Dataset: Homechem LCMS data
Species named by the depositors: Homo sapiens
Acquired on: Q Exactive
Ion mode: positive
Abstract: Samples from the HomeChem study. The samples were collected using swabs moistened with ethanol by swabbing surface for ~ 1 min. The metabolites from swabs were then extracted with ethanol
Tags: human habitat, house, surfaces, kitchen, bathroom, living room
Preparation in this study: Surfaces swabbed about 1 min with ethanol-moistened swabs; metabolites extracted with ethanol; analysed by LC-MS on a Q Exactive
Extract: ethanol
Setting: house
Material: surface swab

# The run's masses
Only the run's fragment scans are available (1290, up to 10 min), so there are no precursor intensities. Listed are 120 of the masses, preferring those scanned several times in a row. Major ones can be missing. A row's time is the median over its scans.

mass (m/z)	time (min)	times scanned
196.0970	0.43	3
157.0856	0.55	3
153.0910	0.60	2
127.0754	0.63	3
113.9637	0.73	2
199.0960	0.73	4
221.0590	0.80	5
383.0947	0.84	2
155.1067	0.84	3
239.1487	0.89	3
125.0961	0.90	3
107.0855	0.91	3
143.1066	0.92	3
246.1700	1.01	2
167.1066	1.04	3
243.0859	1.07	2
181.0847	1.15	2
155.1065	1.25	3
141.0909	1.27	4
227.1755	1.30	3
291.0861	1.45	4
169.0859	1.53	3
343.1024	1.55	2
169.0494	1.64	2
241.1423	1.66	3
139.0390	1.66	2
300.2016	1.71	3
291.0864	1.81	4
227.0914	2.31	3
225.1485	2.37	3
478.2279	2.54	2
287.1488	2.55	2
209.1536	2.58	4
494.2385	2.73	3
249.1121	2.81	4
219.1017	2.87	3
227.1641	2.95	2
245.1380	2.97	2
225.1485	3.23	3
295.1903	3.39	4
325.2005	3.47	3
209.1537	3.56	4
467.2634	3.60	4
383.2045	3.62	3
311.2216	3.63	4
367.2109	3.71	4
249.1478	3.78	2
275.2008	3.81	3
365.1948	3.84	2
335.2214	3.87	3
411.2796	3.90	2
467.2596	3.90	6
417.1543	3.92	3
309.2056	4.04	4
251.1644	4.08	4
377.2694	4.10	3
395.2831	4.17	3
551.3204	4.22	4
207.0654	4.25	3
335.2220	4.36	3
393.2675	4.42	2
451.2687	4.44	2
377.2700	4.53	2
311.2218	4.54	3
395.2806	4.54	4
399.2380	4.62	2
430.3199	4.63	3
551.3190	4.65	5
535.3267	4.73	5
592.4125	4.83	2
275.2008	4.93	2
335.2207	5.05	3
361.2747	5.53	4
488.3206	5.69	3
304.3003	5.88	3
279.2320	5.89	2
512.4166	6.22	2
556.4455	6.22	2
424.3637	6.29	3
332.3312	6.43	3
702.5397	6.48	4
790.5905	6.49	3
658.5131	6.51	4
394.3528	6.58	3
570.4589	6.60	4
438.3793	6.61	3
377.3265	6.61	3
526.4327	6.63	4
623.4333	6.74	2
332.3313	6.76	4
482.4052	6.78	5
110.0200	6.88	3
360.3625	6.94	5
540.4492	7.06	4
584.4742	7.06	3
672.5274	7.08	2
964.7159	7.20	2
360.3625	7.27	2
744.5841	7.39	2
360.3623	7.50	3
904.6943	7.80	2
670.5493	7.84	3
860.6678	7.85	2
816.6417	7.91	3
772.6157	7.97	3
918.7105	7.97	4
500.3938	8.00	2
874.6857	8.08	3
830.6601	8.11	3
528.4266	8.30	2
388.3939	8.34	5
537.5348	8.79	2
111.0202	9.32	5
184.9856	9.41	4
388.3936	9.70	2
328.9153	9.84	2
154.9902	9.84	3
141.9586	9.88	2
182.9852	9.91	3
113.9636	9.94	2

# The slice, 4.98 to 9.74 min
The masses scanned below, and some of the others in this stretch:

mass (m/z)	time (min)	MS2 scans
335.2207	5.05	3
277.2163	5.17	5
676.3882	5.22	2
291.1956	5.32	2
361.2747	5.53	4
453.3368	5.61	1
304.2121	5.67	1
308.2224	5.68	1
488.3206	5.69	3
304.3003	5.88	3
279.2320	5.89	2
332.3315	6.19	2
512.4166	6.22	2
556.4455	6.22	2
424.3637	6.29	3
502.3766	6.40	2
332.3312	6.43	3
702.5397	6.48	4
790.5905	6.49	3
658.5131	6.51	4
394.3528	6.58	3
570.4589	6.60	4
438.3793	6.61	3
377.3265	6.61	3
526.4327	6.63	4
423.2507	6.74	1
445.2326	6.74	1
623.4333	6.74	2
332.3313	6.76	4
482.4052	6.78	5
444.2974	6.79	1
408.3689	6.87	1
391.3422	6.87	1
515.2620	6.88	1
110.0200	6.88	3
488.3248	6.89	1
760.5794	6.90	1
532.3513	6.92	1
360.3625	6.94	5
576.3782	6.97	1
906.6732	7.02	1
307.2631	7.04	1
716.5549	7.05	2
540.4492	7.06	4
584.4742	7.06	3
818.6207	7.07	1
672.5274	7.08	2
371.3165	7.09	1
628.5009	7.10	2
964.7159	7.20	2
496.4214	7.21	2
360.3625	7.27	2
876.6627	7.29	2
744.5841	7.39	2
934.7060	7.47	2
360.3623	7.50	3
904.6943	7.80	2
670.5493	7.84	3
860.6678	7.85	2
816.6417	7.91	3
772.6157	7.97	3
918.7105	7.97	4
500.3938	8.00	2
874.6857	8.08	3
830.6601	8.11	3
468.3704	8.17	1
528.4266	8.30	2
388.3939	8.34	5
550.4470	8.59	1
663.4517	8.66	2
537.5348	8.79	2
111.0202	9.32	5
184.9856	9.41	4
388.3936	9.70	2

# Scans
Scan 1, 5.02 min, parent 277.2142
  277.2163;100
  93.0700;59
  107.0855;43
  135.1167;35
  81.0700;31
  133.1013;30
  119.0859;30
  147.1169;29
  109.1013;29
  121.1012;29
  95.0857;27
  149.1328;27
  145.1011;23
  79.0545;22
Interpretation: Small ions: 145.1011 C11H13+, 135.1167 C10H15+, 109.1013 C8H13+, 107.0855 C8H11+, 95.0857 C7H11+, 81.0700 C6H9+.

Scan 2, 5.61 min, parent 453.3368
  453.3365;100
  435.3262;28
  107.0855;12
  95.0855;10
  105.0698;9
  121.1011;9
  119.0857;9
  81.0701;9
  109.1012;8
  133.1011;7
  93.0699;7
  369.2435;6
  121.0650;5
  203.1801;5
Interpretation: The ion is C30H45O3+.
Annotated peaks:
81.0701 = C6H9+
93.0699 = C7H9+
95.0855 = C7H11+
105.0698 = C8H9+
107.0855 = C8H11+
109.1012 = C8H13+
119.0857 = C9H11+
121.0650 = C8H9O+
121.1011 = C9H13+
133.1011 = C10H13+
203.1801 = C15H23+
369.2435 = C24H33O3+ loss of C6H12
435.3262 = C30H43O2+ loss of H2O
453.3365 = C30H45O3+ (precursor)

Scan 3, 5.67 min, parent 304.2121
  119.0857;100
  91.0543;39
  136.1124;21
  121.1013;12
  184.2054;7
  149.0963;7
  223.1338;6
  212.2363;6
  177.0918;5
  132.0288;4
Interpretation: Best ion formula, uncertain: C15H30NO5+.
Annotated peaks:
91.0543 = C7H7+
119.0857 = C9H11+
121.1013 = C9H13+
149.0963 = C10H13O+
184.2054 = C12H26N+
223.1338 = C13H19O3+

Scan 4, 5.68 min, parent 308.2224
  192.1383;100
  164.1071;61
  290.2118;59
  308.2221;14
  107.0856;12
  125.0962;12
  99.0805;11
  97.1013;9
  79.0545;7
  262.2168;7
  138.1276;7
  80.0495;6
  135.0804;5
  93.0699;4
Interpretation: C18H30NO3+; most likely C18H29NO3 as [M+H]+. No structure assigned.
Annotated peaks:
79.0545 = C6H7+
80.0495 = C5H6N+
97.1013 = C7H13+
99.0805 = C6H11O+
107.0856 = C8H11+
125.0962 = C8H13O+
135.0804 = C9H11O+
138.1276 = C9H16N+
164.1071 = C10H14NO+
192.1383 = C12H18NO+
262.2168 = C17H28NO+ loss of CH2O2
290.2118 = C18H28NO2+ loss of H2O
308.2221 = C18H30NO3+ (precursor)
Chance of each structure for C18H29NO3 [M+H]+:
0.19 CCCCCc1ccc(C(=O)CCCCCCCC(=O)O)[nH]1 (in silico)
0.81 other

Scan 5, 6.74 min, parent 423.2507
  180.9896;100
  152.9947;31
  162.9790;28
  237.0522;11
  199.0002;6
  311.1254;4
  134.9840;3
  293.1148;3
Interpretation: [M+H]+ of C20H39O7P; best candidate, uncertain: dibutyl 2-dibutoxyphosphorylbutanedioate, CCCCOC(=O)CC(C(=O)OCCCC)P(=O)(OCCCC)OCCCC. Likely class: Organic phosphonic acids and derivatives.
Annotated peaks:
152.9947 = C3H6O5P+
162.9790 = C4H4O5P+
180.9896 = C4H6O6P+
199.0002 = C4H8O7P+
237.0522 = C8H14O6P+
Chance of each structure for C20H39O7P [M+H]+:
0.63 dibutyl 2-dibutoxyphosphorylbutanedioate, CCCCOC(=O)CC(C(=O)OCCCC)P(=O)(OCCCC)OCCCC
0.37 other

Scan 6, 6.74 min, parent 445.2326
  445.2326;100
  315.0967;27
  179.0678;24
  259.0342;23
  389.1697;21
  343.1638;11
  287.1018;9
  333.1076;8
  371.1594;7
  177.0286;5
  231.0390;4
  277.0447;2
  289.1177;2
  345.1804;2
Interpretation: Elutes with scan 5, and together they fit one molecule, C20H39O7P, as [M+H]+ there and [M+Na]+ here. [M+Na]+ of C20H39O7P; best candidate, uncertain: dibutyl 2-dibutoxyphosphorylbutanedioate, CCCCOC(=O)CC(C(=O)OCCCC)P(=O)(OCCCC)OCCCC. Likely class: Organic phosphonic acids and derivatives.
Annotated peaks:
177.0286 = C4H11NaO4P+
179.0678 = C8H12NaO3+
231.0390 = C7H13NaO5P+
259.0342 = C8H13NaO6P+
277.0447 = C8H15NaO7P+
287.1018 = C11H21NaO5P+
289.1177 = C11H23NaO5P+
315.0967 = C12H21NaO6P+
333.1076 = C12H23NaO7P+
343.1638 = C15H29NaO5P+
345.1804 = C15H31NaO5P+
371.1594 = C16H29NaO6P+ loss of C4H10O
389.1697 = C16H31NaO7P+ loss of C4H8
445.2326 = C20H39NaO7P+ (precursor)
Chance of each structure for C20H39O7P [M+Na]+:
0.54 dibutyl 2-dibutoxyphosphorylbutanedioate, CCCCOC(=O)CC(C(=O)OCCCC)P(=O)(OCCCC)OCCCC
0.06 CC(C)COC(=O)CC(C(=O)OCC(C)C)P(=O)(OCC(C)C)OCC(C)C (in silico)
0.40 other

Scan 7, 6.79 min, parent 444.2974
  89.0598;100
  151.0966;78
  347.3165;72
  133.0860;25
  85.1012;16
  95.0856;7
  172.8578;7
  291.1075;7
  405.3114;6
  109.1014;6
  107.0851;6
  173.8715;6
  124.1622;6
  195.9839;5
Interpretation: Likely 2-[2-(2-tetradecoxyethoxy)ethoxy]ethyl hydrogen sulfate, CCCCCCCCCCCCCCOCCOCCOCCOS(=O)(=O)O or a close isomer (C20H42O7S, [M+NH4]+). Likely class: Organic sulfuric acids and derivatives.
Annotated peaks:
85.1012 = C6H13+
89.0598 = C4H9O2+
95.0856 = C7H11+
107.0851 = C8H11+
109.1014 = C8H13+
133.0860 = C6H13O3+
151.0966 = C6H15O4+
347.3165 = C20H43O4+ loss of H3NO3S

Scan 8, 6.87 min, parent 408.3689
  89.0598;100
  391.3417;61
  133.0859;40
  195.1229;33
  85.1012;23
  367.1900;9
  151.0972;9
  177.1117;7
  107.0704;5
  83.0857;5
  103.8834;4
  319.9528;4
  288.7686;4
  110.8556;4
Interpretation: Tentatively 2-[2-[2-(2-tetradecoxyethoxy)ethoxy]ethoxy]ethanol, CCCCCCCCCCCCCCOCCOCCOCCOCCO or a related isomer (C22H46O5, [M+NH4]+). Likely class: Organooxygen compounds.
Annotated peaks:
83.0857 = C6H11+
85.1012 = C6H13+
107.0704 = C4H11O3+
151.0972 = C6H15O4+
195.1229 = C8H19O5+
391.3417 = C22H47O5+ loss of NH3

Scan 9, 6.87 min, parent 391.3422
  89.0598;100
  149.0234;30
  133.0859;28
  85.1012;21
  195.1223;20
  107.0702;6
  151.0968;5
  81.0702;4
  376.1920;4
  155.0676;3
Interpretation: Appears at about the same time as scan 8, and the two masses fit one molecule, C22H46O5, as [M+NH4]+ there and [M+H]+ here. Likely 2-[2-[2-(2-tetradecoxyethoxy)ethoxy]ethoxy]ethanol, CCCCCCCCCCCCCCOCCOCCOCCOCCO or a close isomer (C22H46O5, [M+H]+). Likely class: Organooxygen compounds.
Annotated peaks:
81.0702 = C6H9+
85.1012 = C6H13+
107.0702 = C4H11O3+
151.0968 = C6H15O4+
195.1223 = C8H19O5+

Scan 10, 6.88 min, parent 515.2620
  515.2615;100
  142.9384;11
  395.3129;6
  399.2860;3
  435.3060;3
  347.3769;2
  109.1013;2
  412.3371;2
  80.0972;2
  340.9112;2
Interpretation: Neutral losses: SO3 to 435.3060. Small ions: 109.1013 C8H13+.

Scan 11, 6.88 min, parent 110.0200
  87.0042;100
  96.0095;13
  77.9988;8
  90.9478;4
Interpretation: Likely inorganic or metal-containing ion.

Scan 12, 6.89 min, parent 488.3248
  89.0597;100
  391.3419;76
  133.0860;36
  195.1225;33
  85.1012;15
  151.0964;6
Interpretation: Likely CCCCCCCCCCCCCCOCCOCCOCCOCCOS(=O)(=O)O or a close isomer (C22H46O8S, [M+NH4]+). Likely class: Organic sulfuric acids and derivatives.
Annotated peaks:
85.1012 = C6H13+
89.0597 = C4H9O2+
133.0860 = C6H13O3+
151.0964 = C6H15O4+
195.1225 = C8H19O5+
391.3419 = C22H47O5+ loss of H3NO3S

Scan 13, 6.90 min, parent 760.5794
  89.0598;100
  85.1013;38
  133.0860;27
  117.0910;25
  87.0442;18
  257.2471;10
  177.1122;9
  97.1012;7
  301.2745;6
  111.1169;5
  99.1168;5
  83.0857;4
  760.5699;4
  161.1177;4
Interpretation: Tentatively CCCCCCCCCCCCCCOCCOCCOCCOCCOCCOCCOCCOCCOCCOCCOCCOCCO or a related isomer (C38H78O13, [M+NH4]+). Likely class: Organooxygen compounds.
Annotated peaks:
83.0857 = C6H11+
85.1013 = C6H13+
87.0442 = C4H7O2+
89.0598 = C4H9O2+
97.1012 = C7H13+
99.1168 = C7H15+
111.1169 = C8H15+
117.0910 = C6H13O2+
133.0860 = C6H13O3+
177.1122 = C8H17O4+
257.2471 = C16H33O2+
301.2745 = C18H37O3+
760.5699 = C38H82NO13+ (precursor)

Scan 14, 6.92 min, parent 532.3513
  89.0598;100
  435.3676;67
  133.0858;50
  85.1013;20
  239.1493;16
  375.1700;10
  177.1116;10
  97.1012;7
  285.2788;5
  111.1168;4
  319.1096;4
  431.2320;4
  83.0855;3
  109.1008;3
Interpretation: Likely CCCCCCCCCCCCCCOCCOCCOCCOCCOCCOS(=O)(=O)O or a close isomer (C24H50O9S, [M+NH4]+).
Annotated peaks:
85.1013 = C6H13+
89.0598 = C4H9O2+
97.1012 = C7H13+
133.0858 = C6H13O3+
177.1116 = C8H17O4+
239.1493 = C10H23O6+
285.2788 = C18H37O2+
375.1700 = C14H31O9S+
435.3676 = C24H51O6+ loss of H3NO3S

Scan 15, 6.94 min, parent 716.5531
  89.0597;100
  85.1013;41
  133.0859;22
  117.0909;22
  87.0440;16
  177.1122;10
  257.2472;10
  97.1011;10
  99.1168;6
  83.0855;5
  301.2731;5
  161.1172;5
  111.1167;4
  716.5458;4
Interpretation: C36H78NO12+; most likely C36H74O12 as [M+NH4]+. No structure assigned.
Annotated peaks:
83.0855 = C6H11+
85.1013 = C6H13+
87.0440 = C4H7O2+
89.0597 = C4H9O2+
97.1011 = C7H13+
99.1168 = C7H15+
117.0909 = C6H13O2+
133.0859 = C6H13O3+
161.1172 = C8H17O3+
177.1122 = C8H17O4+
257.2472 = C16H33O2+
301.2731 = C18H37O3+
716.5458 = C36H78NO12+ (precursor)
Chance of each structure for C36H74O12 [M+NH4]+:
0.18 CCCCCCCCCCOCC(C)OCC(C)OCC(C)OCC(C)OCCOCCOCCOCCOCCOCCOCCO (in silico)
0.82 other

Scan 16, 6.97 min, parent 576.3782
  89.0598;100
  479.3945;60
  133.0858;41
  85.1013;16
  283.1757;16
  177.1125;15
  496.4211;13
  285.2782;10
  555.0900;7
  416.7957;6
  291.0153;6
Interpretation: Tentatively CCCCCCCCCCCCCCOCCOCCOCCOCCOCCOCCOS(=O)(=O)O or a related isomer (C26H54O10S, [M+NH4]+). Likely class: Organic sulfuric acids and derivatives.
Annotated peaks:
85.1013 = C6H13+
89.0598 = C4H9O2+
133.0858 = C6H13O3+
177.1125 = C8H17O4+
283.1757 = C12H27O7+
285.2782 = C18H37O2+
479.3945 = C26H55O7+ loss of H3NO3S

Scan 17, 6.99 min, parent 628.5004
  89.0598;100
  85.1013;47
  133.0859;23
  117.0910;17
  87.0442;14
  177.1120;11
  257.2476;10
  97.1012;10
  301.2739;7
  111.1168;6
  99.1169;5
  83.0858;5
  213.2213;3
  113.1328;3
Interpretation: Tentatively CCCCCCCCCCCCCCOCCOCCOCCOCCOCCOCCOCCOCCOCCO or a related isomer (C32H66O10, [M+NH4]+). Likely class: Organooxygen compounds.
Annotated peaks:
83.0858 = C6H11+
85.1013 = C6H13+
87.0442 = C4H7O2+
89.0598 = C4H9O2+
97.1012 = C7H13+
99.1169 = C7H15+
111.1168 = C8H15+
117.0910 = C6H13O2+
133.0859 = C6H13O3+
177.1120 = C8H17O4+
257.2476 = C16H33O2+
301.2739 = C18H37O3+

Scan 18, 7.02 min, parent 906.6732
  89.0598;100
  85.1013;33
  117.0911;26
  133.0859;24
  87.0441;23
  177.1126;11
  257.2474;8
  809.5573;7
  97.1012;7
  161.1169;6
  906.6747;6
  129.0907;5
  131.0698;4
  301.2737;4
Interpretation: C45H96NO16+; most likely C45H92O16 as [M+NH4]+. No structure assigned.
Annotated peaks:
85.1013 = C6H13+
87.0441 = C4H7O2+
89.0598 = C4H9O2+
97.1012 = C7H13+
117.0911 = C6H13O2+
129.0907 = C7H13O2+
133.0859 = C6H13O3+
161.1169 = C8H17O3+
177.1126 = C8H17O4+
257.2474 = C16H33O2+
906.6747 = C45H96NO16+ (precursor)
Chance of each structure for C45H92O16 [M+NH4]+:
0.22 CCCCCCCCCCCCCCCOCCOCCOCCOCCOCCOCCOCCOCCOCCOCCOCCOCCOCCOCCOCCO
0.78 other

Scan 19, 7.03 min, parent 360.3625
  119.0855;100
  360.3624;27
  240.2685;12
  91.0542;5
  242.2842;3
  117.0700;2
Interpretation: Tentatively (4-ethylphenyl)methyl-dimethyl-tetradecylazanium, CCCCCCCCCCCCCC[N+](C)(C)Cc1ccc(CC)cc1 or a related isomer (C25H46N, [M]+). Likely class: Benzene and substituted derivatives.
Annotated peaks:
91.0542 = C7H7+
119.0855 = C9H11+
240.2685 = C16H34N+
360.3624 = C25H46N+ (precursor)

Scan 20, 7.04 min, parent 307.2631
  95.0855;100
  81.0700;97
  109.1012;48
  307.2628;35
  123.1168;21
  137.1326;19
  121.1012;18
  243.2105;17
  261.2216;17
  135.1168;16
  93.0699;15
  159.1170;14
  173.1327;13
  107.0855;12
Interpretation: C20H35O2+; most likely C20H34O2 as [M+H]+. No structure assigned. Likely class: Fatty Acyls.
Annotated peaks:
81.0700 = C6H9+
93.0699 = C7H9+
95.0855 = C7H11+
107.0855 = C8H11+
109.1012 = C8H13+
121.1012 = C9H13+
123.1168 = C9H15+
135.1168 = C10H15+
137.1326 = C10H17+
159.1170 = C12H15+
243.2105 = C18H27+
261.2216 = C18H29O+ loss of C2H6O
307.2628 = C20H35O2+ (precursor)

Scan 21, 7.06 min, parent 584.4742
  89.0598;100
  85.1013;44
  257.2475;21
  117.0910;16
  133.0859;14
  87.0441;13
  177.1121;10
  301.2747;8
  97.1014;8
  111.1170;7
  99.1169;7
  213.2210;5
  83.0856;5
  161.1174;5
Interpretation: Tentatively CCCCCCCCOCCOCCOCCOCCOCCOCCOCCOCCOCCCCCC or a related isomer (C30H62O9, [M+NH4]+). Likely class: Organooxygen compounds.
Annotated peaks:
83.0856 = C6H11+
85.1013 = C6H13+
87.0441 = C4H7O2+
89.0598 = C4H9O2+
97.1014 = C7H13+
99.1169 = C7H15+
111.1170 = C8H15+
117.0910 = C6H13O2+
133.0859 = C6H13O3+
161.1174 = C8H17O3+
177.1121 = C8H17O4+
213.2210 = C14H29O+
257.2475 = C16H33O2+
301.2747 = C18H37O3+

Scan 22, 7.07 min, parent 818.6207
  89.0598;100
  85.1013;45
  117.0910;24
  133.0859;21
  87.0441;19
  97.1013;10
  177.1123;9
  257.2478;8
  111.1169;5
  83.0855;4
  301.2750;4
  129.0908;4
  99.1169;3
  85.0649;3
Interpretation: C41H88NO14+; most likely C41H84O14 as [M+NH4]+. No structure assigned.
Annotated peaks:
83.0855 = C6H11+
85.1013 = C6H13+
87.0441 = C4H7O2+
89.0598 = C4H9O2+
97.1013 = C7H13+
111.1169 = C8H15+
117.0910 = C6H13O2+
133.0859 = C6H13O3+
177.1123 = C8H17O4+
257.2478 = C16H33O2+
301.2750 = C18H37O3+
Chance of each structure for C41H84O14 [M+NH4]+:
0.50 CCCCCCCCCCCCCCCOCCOCCOCCOCCOCCOCCOCCOCCOCCOCCOCCOCCOCCO
0.50 other

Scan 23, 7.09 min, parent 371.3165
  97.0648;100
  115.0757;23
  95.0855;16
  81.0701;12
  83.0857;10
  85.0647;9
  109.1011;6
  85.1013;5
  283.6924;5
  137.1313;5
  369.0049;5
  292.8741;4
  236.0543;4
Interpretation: Best ion formula, uncertain: C22H43O4+. Another ion of the same compound would help confirm this.
Annotated peaks:
81.0701 = C6H9+
83.0857 = C6H11+
85.0647 = C5H9O+
85.1013 = C6H13+
95.0855 = C7H11+
97.0648 = C6H9O+
109.1011 = C8H13+
115.0757 = C6H11O2+

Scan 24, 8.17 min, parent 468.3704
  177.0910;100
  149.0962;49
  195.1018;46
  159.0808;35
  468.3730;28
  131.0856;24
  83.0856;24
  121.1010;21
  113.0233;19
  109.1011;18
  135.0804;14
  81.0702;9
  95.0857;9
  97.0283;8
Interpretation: C27H50NO5+; most likely C27H46O5 as [M+NH4]+. No structure assigned.
Annotated peaks:
81.0702 = C6H9+
83.0856 = C6H11+
95.0857 = C7H11+
97.0283 = C5H5O2+
109.1011 = C8H13+
113.0233 = C5H5O3+
121.1010 = C9H13+
131.0856 = C10H11+
135.0804 = C9H11O+
149.0962 = C10H13O+
159.0808 = C11H11O+
177.0910 = C11H13O2+
195.1018 = C11H15O3+
468.3730 = C27H50NO5+ (precursor)

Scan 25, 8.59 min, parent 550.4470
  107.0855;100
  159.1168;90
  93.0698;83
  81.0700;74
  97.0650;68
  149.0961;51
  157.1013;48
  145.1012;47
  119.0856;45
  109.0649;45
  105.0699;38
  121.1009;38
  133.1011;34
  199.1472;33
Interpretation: The ion is C33H60NO5+.
Annotated peaks:
81.0700 = C6H9+
93.0698 = C7H9+
97.0650 = C6H9O+
105.0699 = C8H9+
107.0855 = C8H11+
109.0649 = C7H9O+
119.0856 = C9H11+
121.1009 = C9H13+
133.1011 = C10H13+
145.1012 = C11H13+
149.0961 = C10H13O+
157.1013 = C12H13+
159.1168 = C12H15+

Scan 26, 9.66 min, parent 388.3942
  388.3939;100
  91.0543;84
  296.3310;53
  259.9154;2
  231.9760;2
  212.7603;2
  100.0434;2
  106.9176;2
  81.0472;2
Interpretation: The ion is C27H50N+. Likely class: Benzene and substituted derivatives.
Annotated peaks:
91.0543 = C7H7+
296.3310 = C20H42N+ loss of C7H8
388.3939 = C27H50N+ (precursor)

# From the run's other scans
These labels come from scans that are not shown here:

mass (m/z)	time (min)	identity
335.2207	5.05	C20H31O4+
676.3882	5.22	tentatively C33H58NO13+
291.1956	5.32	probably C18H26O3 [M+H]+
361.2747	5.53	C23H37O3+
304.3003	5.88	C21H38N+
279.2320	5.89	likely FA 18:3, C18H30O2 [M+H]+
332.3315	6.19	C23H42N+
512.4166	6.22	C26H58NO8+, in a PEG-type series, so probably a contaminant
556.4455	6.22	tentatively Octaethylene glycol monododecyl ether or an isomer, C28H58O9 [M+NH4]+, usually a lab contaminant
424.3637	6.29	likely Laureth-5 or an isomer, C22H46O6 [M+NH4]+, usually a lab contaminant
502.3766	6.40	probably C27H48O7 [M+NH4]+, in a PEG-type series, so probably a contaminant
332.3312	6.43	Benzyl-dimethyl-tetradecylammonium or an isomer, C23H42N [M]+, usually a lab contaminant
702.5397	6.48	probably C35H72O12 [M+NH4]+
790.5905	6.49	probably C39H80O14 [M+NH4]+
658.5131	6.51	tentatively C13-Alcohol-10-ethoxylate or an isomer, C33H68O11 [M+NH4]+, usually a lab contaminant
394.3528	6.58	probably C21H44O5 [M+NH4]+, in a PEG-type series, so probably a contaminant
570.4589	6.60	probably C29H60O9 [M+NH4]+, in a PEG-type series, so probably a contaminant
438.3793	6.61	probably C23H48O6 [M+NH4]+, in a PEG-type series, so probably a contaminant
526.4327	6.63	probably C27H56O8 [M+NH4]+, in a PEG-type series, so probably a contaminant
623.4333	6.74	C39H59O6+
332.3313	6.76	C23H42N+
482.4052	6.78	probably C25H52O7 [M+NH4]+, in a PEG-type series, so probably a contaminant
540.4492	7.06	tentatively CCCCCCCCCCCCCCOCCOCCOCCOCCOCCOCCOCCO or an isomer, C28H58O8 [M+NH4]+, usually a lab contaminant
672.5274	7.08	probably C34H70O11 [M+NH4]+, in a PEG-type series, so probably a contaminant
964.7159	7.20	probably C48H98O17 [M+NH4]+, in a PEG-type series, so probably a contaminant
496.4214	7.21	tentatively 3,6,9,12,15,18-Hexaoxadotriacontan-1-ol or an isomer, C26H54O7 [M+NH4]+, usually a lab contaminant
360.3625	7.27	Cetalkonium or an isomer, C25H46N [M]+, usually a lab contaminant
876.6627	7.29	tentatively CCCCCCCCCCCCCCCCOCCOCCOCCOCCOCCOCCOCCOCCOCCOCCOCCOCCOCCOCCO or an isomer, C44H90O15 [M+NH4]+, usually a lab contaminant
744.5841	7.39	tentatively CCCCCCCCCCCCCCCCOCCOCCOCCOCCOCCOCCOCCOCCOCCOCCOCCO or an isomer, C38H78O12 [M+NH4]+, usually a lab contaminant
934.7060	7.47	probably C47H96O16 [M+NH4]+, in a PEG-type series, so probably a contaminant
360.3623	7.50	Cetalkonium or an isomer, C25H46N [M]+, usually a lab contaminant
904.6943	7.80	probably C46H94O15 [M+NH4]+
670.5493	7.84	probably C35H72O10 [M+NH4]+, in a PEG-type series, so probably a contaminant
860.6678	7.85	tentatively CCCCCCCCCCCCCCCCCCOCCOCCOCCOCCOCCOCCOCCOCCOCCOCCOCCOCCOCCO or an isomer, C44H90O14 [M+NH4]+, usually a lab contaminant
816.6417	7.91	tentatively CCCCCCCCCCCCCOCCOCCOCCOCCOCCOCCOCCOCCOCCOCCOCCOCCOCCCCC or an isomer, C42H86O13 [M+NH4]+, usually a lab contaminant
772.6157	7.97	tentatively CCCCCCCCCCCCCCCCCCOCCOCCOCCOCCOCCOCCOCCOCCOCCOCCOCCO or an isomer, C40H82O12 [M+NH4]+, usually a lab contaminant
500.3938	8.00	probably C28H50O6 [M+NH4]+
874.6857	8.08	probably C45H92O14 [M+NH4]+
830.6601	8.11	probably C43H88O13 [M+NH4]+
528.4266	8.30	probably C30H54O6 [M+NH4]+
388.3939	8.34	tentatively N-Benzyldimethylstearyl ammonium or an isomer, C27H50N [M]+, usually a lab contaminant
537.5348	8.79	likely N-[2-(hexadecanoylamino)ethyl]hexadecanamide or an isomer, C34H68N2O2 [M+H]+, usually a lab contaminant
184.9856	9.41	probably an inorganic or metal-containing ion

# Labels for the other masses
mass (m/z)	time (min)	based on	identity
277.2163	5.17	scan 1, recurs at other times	unknown (perhaps background, or a peak's tail)
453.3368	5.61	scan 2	C30H45O3+
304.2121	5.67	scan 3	tentatively C15H30NO5+
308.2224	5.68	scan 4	probably C18H29NO3 [M+H]+
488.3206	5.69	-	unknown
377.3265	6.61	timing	probably [M+H]+ of the molecule that gives 394.3528 (C21H44O5), in a PEG-type series, so probably a contaminant
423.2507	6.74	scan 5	tentatively dibutyl 2-dibutoxyphosphorylbutanedioate, C20H39O7P [M+H]+, usually a lab contaminant
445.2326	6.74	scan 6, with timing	probably [M+Na]+ of the molecule that gives 423.2507 (tentatively dibutyl 2-dibutoxyphosphorylbutanedioate), usually a lab contaminant
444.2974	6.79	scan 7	likely 2-[2-(2-tetradecoxyethoxy)ethoxy]ethyl hydrogen sulfate or an isomer, C20H42O7S [M+NH4]+, usually a lab contaminant
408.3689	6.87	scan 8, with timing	probably [M+NH4]+ of the molecule that gives 391.3422 (C22H46O5), usually a lab contaminant
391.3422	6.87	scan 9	likely 2-[2-[2-(2-tetradecoxyethoxy)ethoxy]ethoxy]ethanol or an isomer, C22H46O5 [M+H]+, usually a lab contaminant
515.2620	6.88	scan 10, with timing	probably [M+2Na-H]+ of the molecule that gives 488.3248 (likely CCCCCCCCCCCCCCOCCOCCOCCOCCOS(=O)(=O)O or an isomer), usually a lab contaminant
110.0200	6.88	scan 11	probably an inorganic or metal-containing ion
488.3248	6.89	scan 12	likely CCCCCCCCCCCCCCOCCOCCOCCOCCOS(=O)(=O)O or an isomer, C22H46O8S [M+NH4]+, usually a lab contaminant
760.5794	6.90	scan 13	tentatively CCCCCCCCCCCCCCOCCOCCOCCOCCOCCOCCOCCOCCOCCOCCOCCOCCO or an isomer, C38H78O13 [M+NH4]+, usually a lab contaminant
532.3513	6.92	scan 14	likely CCCCCCCCCCCCCCOCCOCCOCCOCCOCCOS(=O)(=O)O or an isomer, C24H50O9S [M+NH4]+, usually a lab contaminant
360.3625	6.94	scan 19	tentatively (4-ethylphenyl)methyl-dimethyl-tetradecylazanium or an isomer, C25H46N [M]+, usually a lab contaminant
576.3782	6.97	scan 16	tentatively CCCCCCCCCCCCCCOCCOCCOCCOCCOCCOCCOS(=O)(=O)O or an isomer, C26H54O10S [M+NH4]+, usually a lab contaminant
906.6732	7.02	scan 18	probably C45H92O16 [M+NH4]+, in a PEG-type series, so probably a contaminant
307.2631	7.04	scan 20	probably C20H34O2 [M+H]+
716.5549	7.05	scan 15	probably C36H74O12 [M+NH4]+, in a PEG-type series, so probably a contaminant
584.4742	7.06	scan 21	tentatively CCCCCCCCOCCOCCOCCOCCOCCOCCOCCOCCOCCCCCC or an isomer, C30H62O9 [M+NH4]+, usually a lab contaminant
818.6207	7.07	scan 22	probably C41H84O14 [M+NH4]+, in a PEG-type series, so probably a contaminant
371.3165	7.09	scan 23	tentatively C22H43O4+
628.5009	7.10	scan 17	tentatively CCCCCCCCCCCCCCOCCOCCOCCOCCOCCOCCOCCOCCOCCO or an isomer, C32H66O10 [M+NH4]+, usually a lab contaminant
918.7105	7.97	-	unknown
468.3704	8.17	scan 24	probably C27H46O5 [M+NH4]+
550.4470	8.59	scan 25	C33H60NO5+
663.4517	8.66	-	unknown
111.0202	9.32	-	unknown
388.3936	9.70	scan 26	C27H50N+

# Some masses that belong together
- At 6.58 min, 2 masses probably come from one molecule, C21H44O5, in a PEG-type series, so probably a contaminant: 394.3528 [M+NH4]+ and 377.3265 [M+H]+.
- At 6.74 min, 2 masses probably come from one molecule, tentatively dibutyl 2-dibutoxyphosphorylbutanedioate (C20H39O7P), usually a lab contaminant: 423.2507 [M+H]+ and 445.2326 [M+Na]+.
- At 6.87 min, 2 masses probably come from one molecule, likely 2-[2-[2-(2-tetradecoxyethoxy)ethoxy]ethoxy]ethanol or an isomer (C22H46O5), usually a lab contaminant: 391.3422 [M+H]+ and 408.3689 [M+NH4]+.
- At 6.89 min, 2 masses probably come from one molecule, likely CCCCCCCCCCCCCCOCCOCCOCCOCCOS(=O)(=O)O or an isomer (C22H46O8S), usually a lab contaminant: 488.3248 [M+NH4]+ and 515.2620 [M+2Na-H]+.